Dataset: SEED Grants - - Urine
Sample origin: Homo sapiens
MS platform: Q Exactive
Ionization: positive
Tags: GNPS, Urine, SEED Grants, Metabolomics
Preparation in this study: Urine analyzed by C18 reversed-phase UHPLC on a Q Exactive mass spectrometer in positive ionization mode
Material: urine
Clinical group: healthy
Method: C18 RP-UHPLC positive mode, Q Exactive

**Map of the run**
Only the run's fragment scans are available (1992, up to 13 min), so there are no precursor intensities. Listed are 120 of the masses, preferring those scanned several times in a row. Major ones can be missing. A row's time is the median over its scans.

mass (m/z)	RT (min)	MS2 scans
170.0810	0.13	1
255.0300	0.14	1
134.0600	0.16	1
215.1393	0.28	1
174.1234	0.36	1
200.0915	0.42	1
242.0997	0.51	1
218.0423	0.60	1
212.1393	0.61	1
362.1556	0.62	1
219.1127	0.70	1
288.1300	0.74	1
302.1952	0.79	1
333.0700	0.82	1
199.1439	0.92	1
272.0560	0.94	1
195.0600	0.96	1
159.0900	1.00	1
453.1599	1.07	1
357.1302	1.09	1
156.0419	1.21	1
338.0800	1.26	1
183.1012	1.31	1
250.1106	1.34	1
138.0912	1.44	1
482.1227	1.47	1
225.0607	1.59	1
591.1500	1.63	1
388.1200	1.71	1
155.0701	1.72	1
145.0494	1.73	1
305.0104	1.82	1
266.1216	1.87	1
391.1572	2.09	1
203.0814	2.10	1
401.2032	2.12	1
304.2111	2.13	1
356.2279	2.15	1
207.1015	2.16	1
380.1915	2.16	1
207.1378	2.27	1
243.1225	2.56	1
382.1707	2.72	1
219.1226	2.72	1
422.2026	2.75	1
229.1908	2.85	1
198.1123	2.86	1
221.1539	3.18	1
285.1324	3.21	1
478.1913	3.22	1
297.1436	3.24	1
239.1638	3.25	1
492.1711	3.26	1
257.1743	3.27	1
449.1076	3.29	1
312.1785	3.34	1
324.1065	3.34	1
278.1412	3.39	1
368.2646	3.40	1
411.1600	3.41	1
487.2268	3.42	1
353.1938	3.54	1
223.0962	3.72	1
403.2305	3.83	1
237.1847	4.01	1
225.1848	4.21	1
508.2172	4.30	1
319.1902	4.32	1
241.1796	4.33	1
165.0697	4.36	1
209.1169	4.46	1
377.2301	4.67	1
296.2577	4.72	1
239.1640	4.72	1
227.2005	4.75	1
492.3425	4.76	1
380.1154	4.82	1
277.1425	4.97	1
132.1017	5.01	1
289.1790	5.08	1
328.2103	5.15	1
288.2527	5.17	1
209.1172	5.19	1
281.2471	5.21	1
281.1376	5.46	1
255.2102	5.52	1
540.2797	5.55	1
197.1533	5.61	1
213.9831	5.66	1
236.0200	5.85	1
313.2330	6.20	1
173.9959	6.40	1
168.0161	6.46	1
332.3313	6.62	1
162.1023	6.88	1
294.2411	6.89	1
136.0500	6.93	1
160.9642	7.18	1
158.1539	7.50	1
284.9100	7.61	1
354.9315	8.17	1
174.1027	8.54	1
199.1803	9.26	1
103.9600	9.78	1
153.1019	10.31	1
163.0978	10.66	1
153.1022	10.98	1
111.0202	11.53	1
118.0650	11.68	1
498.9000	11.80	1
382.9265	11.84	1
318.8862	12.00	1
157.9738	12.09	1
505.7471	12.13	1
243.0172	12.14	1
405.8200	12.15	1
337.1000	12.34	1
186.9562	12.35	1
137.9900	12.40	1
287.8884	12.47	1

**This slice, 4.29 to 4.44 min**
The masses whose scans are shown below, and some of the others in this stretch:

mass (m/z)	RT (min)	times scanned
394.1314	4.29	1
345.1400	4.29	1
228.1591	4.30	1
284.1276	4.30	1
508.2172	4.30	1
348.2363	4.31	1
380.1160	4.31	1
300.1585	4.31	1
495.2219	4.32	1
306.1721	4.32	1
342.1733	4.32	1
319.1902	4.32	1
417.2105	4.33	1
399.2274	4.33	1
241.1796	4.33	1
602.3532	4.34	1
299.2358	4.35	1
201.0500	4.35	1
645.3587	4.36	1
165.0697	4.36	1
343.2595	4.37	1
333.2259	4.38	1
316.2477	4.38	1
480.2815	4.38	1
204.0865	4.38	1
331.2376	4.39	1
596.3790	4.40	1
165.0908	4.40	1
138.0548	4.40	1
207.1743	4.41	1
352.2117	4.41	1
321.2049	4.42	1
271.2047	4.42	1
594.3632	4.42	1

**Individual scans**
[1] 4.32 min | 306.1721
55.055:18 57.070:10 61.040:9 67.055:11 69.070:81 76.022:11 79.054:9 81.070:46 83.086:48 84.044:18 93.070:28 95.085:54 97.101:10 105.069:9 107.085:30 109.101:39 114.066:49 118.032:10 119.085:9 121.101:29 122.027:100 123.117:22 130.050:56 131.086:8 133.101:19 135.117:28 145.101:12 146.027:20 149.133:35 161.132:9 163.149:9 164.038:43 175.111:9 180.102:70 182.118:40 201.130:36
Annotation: Formula candidates: C14H28NO4S+, score 0.16. Low-mass fragments fit 163.149 C12H19+, 161.132 C12H17+, 149.133 C11H17+, 145.101 C11H13+, 135.117 C10H15+, 133.101 C10H13+, 131.086 C10H11+, 130.050 C5H8NO3+, 123.117 C9H15+, 121.101 C9H13+, 119.085 C9H11+, 109.101 C8H13+, 107.085 C8H11+, 105.069 C8H9+, 97.101 C7H13+, 95.085 C7H11+, 93.070 C7H9+, 84.044 C4H6NO+, 83.086 C6H11+, 81.070 C6H9+, 79.054 C6H7+, 69.070 C5H9+, 67.055 C5H7+, 57.070 C4H9+, 55.055 C4H7+. Commonly read as 84.044 (glutamate or glutamine fragment), though other structures fit.

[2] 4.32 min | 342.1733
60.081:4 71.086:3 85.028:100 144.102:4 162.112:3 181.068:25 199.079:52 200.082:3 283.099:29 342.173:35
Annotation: Formula candidates: C17H28NO4S+, score 0.88. The first would be C17H27NO4S as [M+H]+. Under C17H28NO4S+: assigned product ions: 283.099 C14H19O4S+, 199.079 C10H15O2S+, 181.068 C10H13OS+, 85.028 C4H5O2+, 60.081 C3H10N+. Mass differences fit C3H9N to 283.099.

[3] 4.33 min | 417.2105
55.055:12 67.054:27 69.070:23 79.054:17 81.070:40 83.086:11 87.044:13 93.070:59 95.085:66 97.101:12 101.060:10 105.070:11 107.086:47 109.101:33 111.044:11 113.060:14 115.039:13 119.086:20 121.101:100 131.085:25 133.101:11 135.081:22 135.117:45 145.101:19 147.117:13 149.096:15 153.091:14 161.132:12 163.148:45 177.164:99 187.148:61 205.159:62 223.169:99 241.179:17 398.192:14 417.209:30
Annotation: Tentative composition C20H33O9+.
Peak formulas, by exact mass: 55.055 C4H7+; 67.054 C5H7+; 69.070 C5H9+; 79.054 C6H7+; 81.070 C6H9+; 83.086 C6H11+; 87.044 C4H7O2+; 93.070 C7H9+; 95.085 C7H11+; 97.101 C7H13+; 101.060 C5H9O2+; 105.070 C8H9+; 107.086 C8H11+; 109.101 C8H13+; 111.044 C6H7O2+; 113.060 C6H9O2+; 115.039 C5H7O3+; 119.086 C9H11+; 121.101 C9H13+; 131.085 C10H11+; 133.101 C10H13+; 135.081 C9H11O+; 135.117 C10H15+; 145.101 C11H13+; 147.117 C11H15+; 149.096 C10H13O+; 153.091 C9H13O2+; 161.132 C12H17+; 163.148 C12H19+; 177.164 C13H21+; 187.148 C14H19+; 205.159 C14H21O+; 223.169 C14H23O2+; 241.179 C14H25O3+; 398.192 C20H30O8+•; 417.209 C20H33O9+ (precursor)

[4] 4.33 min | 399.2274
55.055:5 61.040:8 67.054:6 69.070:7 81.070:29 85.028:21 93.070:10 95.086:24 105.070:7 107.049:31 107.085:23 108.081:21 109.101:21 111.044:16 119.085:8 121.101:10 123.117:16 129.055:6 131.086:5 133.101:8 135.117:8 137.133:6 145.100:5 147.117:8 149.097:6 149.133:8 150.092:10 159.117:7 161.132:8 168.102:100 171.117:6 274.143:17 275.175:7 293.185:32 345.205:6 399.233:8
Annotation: C23H31N2O4+; most likely C23H30N2O4 as [M+H]+. No structure assigned.
Peak formulas, by exact mass: 55.055 C4H7+; 67.054 C5H7+; 69.070 C5H9+; 81.070 C6H9+; 85.028 C4H5O2+; 93.070 C7H9+; 95.086 C7H11+; 105.070 C8H9+; 107.049 C7H7O+; 107.085 C8H11+; 108.081 C7H10N+; 109.101 C8H13+; 111.044 C6H7O2+; 119.085 C9H11+; 121.101 C9H13+; 123.117 C9H15+; 129.055 C6H9O3+; 131.086 C10H11+; 133.101 C10H13+; 135.117 C10H15+; 137.133 C10H17+; 145.100 C11H13+; 147.117 C11H15+; 149.097 C10H13O+; 149.133 C11H17+; 150.092 C9H12NO+; 159.117 C12H15+; 161.132 C12H17+; 168.102 C9H14NO2+; 171.117 C13H15+; 274.143 C16H20NO3+; 275.175 C16H23N2O2+; 293.185 C16H25N2O3+; 345.205 C21H29O4+

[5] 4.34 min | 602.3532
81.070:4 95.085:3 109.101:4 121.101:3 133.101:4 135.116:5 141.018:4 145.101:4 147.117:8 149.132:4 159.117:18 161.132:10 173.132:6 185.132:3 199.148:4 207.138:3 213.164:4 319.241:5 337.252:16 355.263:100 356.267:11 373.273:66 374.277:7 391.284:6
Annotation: Composition C30H52NO11+; not identified further.

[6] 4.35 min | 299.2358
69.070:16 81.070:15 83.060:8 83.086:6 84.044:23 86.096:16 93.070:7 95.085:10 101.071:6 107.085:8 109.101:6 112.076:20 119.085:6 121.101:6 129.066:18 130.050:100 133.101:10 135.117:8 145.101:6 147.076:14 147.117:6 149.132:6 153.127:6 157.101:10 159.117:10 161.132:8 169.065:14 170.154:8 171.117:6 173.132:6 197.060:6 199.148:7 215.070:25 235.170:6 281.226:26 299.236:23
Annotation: Mass differences fit H2O to 281.226. Low-mass fragments fit 173.132 C13H17+, 171.117 C13H15+, 161.132 C12H17+, 159.117 C12H15+, 157.101 C12H13+, 153.127 C10H17O+, 149.132 C11H17+, 147.117 C11H15+, 145.101 C11H13+, 135.117 C10H15+, 133.101 C10H13+, 121.101 C9H13+, 119.085 C9H11+, 109.101 C8H13+, 107.085 C8H11+, 95.085 C7H11+, 93.070 C7H9+, 86.096 C5H12N+, 84.044 C4H6NO+, 83.086 C6H11+, 83.060 C4H7N2+, 81.070 C6H9+, 69.070 C5H9+. Commonly read as 86.096 (leucine or isoleucine immonium), 84.044 (glutamate or glutamine fragment), though other structures fit.

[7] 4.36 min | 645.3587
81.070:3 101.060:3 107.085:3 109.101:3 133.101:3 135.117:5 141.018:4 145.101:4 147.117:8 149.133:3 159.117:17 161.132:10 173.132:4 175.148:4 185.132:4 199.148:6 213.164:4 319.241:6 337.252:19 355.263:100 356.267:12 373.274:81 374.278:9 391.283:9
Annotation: Formula candidates: C31H53N2O12+, score 0.15. Low-mass fragments fit 161.132 C12H17+, 159.117 C12H15+, 147.117 C11H15+.

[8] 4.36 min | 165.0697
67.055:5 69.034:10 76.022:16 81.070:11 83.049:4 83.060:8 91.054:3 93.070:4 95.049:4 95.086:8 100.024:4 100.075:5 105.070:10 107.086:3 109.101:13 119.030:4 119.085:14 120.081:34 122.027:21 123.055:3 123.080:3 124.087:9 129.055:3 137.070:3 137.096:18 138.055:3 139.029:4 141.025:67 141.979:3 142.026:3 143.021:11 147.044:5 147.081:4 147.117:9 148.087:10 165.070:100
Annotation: No annotation.

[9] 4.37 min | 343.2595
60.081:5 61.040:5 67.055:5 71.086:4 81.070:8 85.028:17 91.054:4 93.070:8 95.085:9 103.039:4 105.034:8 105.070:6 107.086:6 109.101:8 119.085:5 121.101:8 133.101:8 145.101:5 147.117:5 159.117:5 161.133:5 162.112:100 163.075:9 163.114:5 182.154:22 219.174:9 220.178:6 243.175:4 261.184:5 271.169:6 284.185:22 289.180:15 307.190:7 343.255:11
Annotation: Tentative composition C18H35N2O4+.
Peak formulas, by exact mass: 60.081 C3H10N+; 67.055 C5H7+; 71.086 C5H11+; 81.070 C6H9+; 85.028 C4H5O2+; 91.054 C7H7+; 93.070 C7H9+; 95.085 C7H11+; 103.039 C4H7O3+; 105.034 C7H5O+; 105.070 C8H9+; 107.086 C8H11+; 109.101 C8H13+; 119.085 C9H11+; 121.101 C9H13+; 133.101 C10H13+; 145.101 C11H13+; 147.117 C11H15+; 159.117 C12H15+; 161.133 C12H17+; 162.112 C7H16NO3+; 163.075 C10H11O2+; 182.154 C11H20NO+; 219.174 C15H23O+; 243.175 C17H23O+; 261.184 C17H25O2+; 284.185 C15H26NO4+; 343.255 C18H35N2O4+ (precursor)

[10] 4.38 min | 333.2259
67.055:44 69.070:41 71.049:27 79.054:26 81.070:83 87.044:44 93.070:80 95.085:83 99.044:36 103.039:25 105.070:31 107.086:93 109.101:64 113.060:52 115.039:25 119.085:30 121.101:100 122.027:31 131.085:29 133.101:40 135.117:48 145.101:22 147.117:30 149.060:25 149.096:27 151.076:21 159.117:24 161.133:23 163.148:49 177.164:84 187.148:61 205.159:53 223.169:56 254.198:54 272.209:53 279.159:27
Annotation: Formula candidates: C17H33O6+, score 0.33. Low-mass fragments fit 163.148 C12H19+, 161.133 C12H17+, 159.117 C12H15+, 149.096 C10H13O+, 147.117 C11H15+, 145.101 C11H13+, 135.117 C10H15+, 133.101 C10H13+, 131.085 C10H11+, 121.101 C9H13+, 119.085 C9H11+, 115.039 C5H7O3+, 113.060 C6H9O2+, 109.101 C8H13+, 107.086 C8H11+, 105.070 C8H9+, 103.039 C4H7O3+, 99.044 C5H7O2+, 95.085 C7H11+, 93.070 C7H9+, 87.044 C4H7O2+, 81.070 C6H9+, 79.054 C6H7+, 71.049 C4H7O+, 69.070 C5H9+, 67.055 C5H7+.

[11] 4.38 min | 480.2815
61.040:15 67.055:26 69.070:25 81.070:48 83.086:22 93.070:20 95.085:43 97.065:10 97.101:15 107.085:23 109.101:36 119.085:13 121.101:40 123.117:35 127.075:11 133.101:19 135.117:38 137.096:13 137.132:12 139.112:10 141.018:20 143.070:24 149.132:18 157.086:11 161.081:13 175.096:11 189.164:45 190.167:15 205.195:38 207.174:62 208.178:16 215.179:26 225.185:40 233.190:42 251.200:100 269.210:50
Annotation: Tentative composition C22H42NO10+. This scan alone may not settle the call.
Peak formulas, by exact mass: 67.055 C5H7+; 69.070 C5H9+; 81.070 C6H9+; 83.086 C6H11+; 93.070 C7H9+; 95.085 C7H11+; 97.065 C6H9O+; 97.101 C7H13+; 107.085 C8H11+; 109.101 C8H13+; 119.085 C9H11+; 121.101 C9H13+; 123.117 C9H15+; 127.075 C7H11O2+; 133.101 C10H13+; 135.117 C10H15+; 137.096 C9H13O+; 137.132 C10H17+; 139.112 C9H15O+; 141.018 C6H5O4+; 143.070 C7H11O3+; 149.132 C11H17+; 157.086 C8H13O3+; 161.081 C7H13O4+; 175.096 C8H15O4+; 189.164 C14H21+; 205.195 C15H25+; 207.174 C14H23O+; 215.179 C16H23+; 225.185 C14H25O2+; 233.190 C16H25O+; 251.200 C16H27O2+; 269.210 C16H29O3+

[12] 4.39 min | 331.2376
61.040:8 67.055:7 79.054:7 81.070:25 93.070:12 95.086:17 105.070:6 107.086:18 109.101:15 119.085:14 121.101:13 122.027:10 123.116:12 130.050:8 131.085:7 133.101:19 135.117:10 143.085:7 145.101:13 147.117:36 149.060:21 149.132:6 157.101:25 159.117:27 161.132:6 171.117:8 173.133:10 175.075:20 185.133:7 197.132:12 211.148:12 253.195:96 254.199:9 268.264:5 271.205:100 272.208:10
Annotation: Formula candidates: C20H31N2O2+, score 0.68. The first would be C20H30N2O2 as [M+H]+. Under C20H31N2O2+: peaks explained: 271.205 C19H27O+, 253.195 C19H25+, 211.148 C16H19+, 197.132 C15H17+, 185.133 C14H17+, 175.075 C11H11O2+, 173.133 C13H17+, 171.117 C13H15+, 161.132 C12H17+, 159.117 C12H15+, 157.101 C12H13+, 149.132 C11H17+, 149.060 C9H9O2+, 147.117 C11H15+, 145.101 C11H13+, 143.085 C11H11+, 135.117 C10H15+, 133.101 C10H13+, 131.085 C10H11+, 123.116 C9H15+, 121.101 C9H13+, 119.085 C9H11+, 109.101 C8H13+, 107.086 C8H11+, 105.070 C8H9+, 95.086 C7H11+, 93.070 C7H9+, 81.070 C6H9+, 79.054 C6H7+, 67.055 C5H7+.

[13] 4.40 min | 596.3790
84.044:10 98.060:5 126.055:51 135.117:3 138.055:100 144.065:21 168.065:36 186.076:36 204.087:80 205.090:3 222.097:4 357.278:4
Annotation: [M+H]+ of C32H53NO9; a weak lead is CC(=O)NC1C(OC2CC3C4CCC(C(C)CCC(=O)O)C4(C)CCC3C3(C)CCC(O)CC23)OC(CO)C(O)C1O or something close to it.
Candidates for C32H53NO9 [M+H]+, with the chance of each: 11% CC(=O)NC1C(OC2CC3C4CCC(C(C)CCC(=O)O)C4(C)CCC3C3(C)CCC(O)CC23)OC(CO)C(O)C1O; 8% CC(=O)NC1C(OC2CCC3(C)C(C2)CC(O)C2C3CCC3(C)C(C(C)CCC(=O)O)CCC23)OC(CO)C(O)C1O; 5% CC(=O)NC1C(OC2CC3CC(O)CCC3(C)C3CCC4(C)C(C(C)CCC(=O)O)CCC4C23)OC(CO)C(O)C1O; 5% CC(=O)NC1C(OC2CCC3(C)C(CCC4C3CC(O)C3(C)C(C(C)CCC(=O)O)CCC43)C2)OC(CO)C(O)C1O; 4% CC(=O)NC1C(OC2CCC3(C)C(C2)C(O)CC2C4CCC(C(C)CCC(=O)O)C4(C)CCC23)OC(CO)C(O)C1O; 67% something else
Peak formulas, by exact mass: 84.044 C4H6NO+; 98.060 C5H8NO+; 126.055 C6H8NO2+; 138.055 C7H8NO2+; 144.065 C6H10NO3+; 168.065 C8H10NO3+; 186.076 C8H12NO4+; 204.087 C8H14NO5+; 357.278 C24H37O2+

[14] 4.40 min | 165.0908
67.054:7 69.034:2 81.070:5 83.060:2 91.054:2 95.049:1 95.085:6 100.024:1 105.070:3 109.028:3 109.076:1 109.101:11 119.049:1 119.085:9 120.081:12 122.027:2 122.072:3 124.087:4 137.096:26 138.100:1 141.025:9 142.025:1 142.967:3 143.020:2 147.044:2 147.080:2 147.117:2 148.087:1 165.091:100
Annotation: Mass differences fit CO to 137.096, CH2O2 to 119.085, C4H8 to 109.028, C2H4O2 to 105.070. Low-mass fragments fit 137.096 C9H13O+, 124.087 C6H10N3+, 120.081 C8H10N+, 119.085 C9H11+, 109.101 C8H13+, 109.028 C6H5O2+, 105.070 C8H9+, 95.085 C7H11+, 91.054 C7H7+, 81.070 C6H9+, 69.034 C4H5O+, 67.054 C5H7+. Commonly read as 120.081 (phenylalanine immonium), though other structures fit.

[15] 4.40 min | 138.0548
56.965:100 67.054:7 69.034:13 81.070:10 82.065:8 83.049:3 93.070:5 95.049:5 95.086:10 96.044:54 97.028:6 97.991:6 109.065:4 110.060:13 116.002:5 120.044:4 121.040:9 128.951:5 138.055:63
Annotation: Composition C7H8NO2+; not identified further.

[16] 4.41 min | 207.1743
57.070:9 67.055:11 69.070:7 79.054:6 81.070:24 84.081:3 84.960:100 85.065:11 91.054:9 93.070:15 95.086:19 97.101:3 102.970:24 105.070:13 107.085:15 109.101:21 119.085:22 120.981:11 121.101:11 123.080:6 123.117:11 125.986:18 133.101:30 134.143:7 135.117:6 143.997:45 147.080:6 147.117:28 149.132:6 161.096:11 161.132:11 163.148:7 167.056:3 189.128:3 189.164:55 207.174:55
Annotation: Composition C14H23O+; not identified further. May be an in-source fragment.
Peak formulas, by exact mass: 57.070 C4H9+; 67.055 C5H7+; 69.070 C5H9+; 79.054 C6H7+; 81.070 C6H9+; 85.065 C5H9O+; 91.054 C7H7+; 93.070 C7H9+; 95.086 C7H11+; 105.070 C8H9+; 107.085 C8H11+; 109.101 C8H13+; 119.085 C9H11+; 121.101 C9H13+; 123.080 C8H11O+; 123.117 C9H15+; 133.101 C10H13+; 135.117 C10H15+; 147.117 C11H15+; 149.132 C11H17+; 161.132 C12H17+; 163.148 C12H19+; 189.164 C14H21+; 207.174 C14H23O+ (precursor)

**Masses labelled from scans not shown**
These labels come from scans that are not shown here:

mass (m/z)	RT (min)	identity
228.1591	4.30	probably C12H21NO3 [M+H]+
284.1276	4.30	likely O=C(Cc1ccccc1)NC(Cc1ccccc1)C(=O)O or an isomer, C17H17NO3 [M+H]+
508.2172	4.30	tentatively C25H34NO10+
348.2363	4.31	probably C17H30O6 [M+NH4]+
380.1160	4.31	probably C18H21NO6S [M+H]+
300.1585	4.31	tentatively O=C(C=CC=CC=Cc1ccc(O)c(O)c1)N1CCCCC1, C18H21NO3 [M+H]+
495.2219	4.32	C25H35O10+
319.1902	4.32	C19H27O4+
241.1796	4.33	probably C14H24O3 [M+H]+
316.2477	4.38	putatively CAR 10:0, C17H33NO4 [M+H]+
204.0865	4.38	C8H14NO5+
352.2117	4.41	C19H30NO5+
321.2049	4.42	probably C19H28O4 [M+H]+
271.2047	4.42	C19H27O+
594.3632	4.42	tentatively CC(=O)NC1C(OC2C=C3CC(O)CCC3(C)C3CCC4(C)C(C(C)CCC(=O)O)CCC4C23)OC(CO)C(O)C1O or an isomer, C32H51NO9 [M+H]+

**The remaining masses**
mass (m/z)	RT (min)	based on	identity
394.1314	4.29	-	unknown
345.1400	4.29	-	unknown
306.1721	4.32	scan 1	unknown
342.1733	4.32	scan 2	unknown
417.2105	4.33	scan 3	tentatively C20H33O9+
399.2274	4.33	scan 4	probably C23H30N2O4 [M+H]+
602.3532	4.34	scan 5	probably C30H52NO11+
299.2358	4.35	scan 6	unknown
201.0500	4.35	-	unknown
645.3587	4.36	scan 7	unknown
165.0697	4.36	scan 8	unknown
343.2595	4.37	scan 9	tentatively C18H35N2O4+
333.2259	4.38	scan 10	unknown
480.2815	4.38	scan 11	tentatively C22H42NO10+
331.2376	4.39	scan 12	unknown
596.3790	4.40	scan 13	tentatively CC(=O)NC1C(OC2CC3C4CCC(C(C)CCC(=O)O)C4(C)CCC3C3(C)CCC(O)CC23)OC(CO)C(O)C1O or an isomer, C32H53NO9 [M+H]+
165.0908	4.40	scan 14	unknown
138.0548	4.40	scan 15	probably C7H8NO2+
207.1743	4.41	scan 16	C14H23O+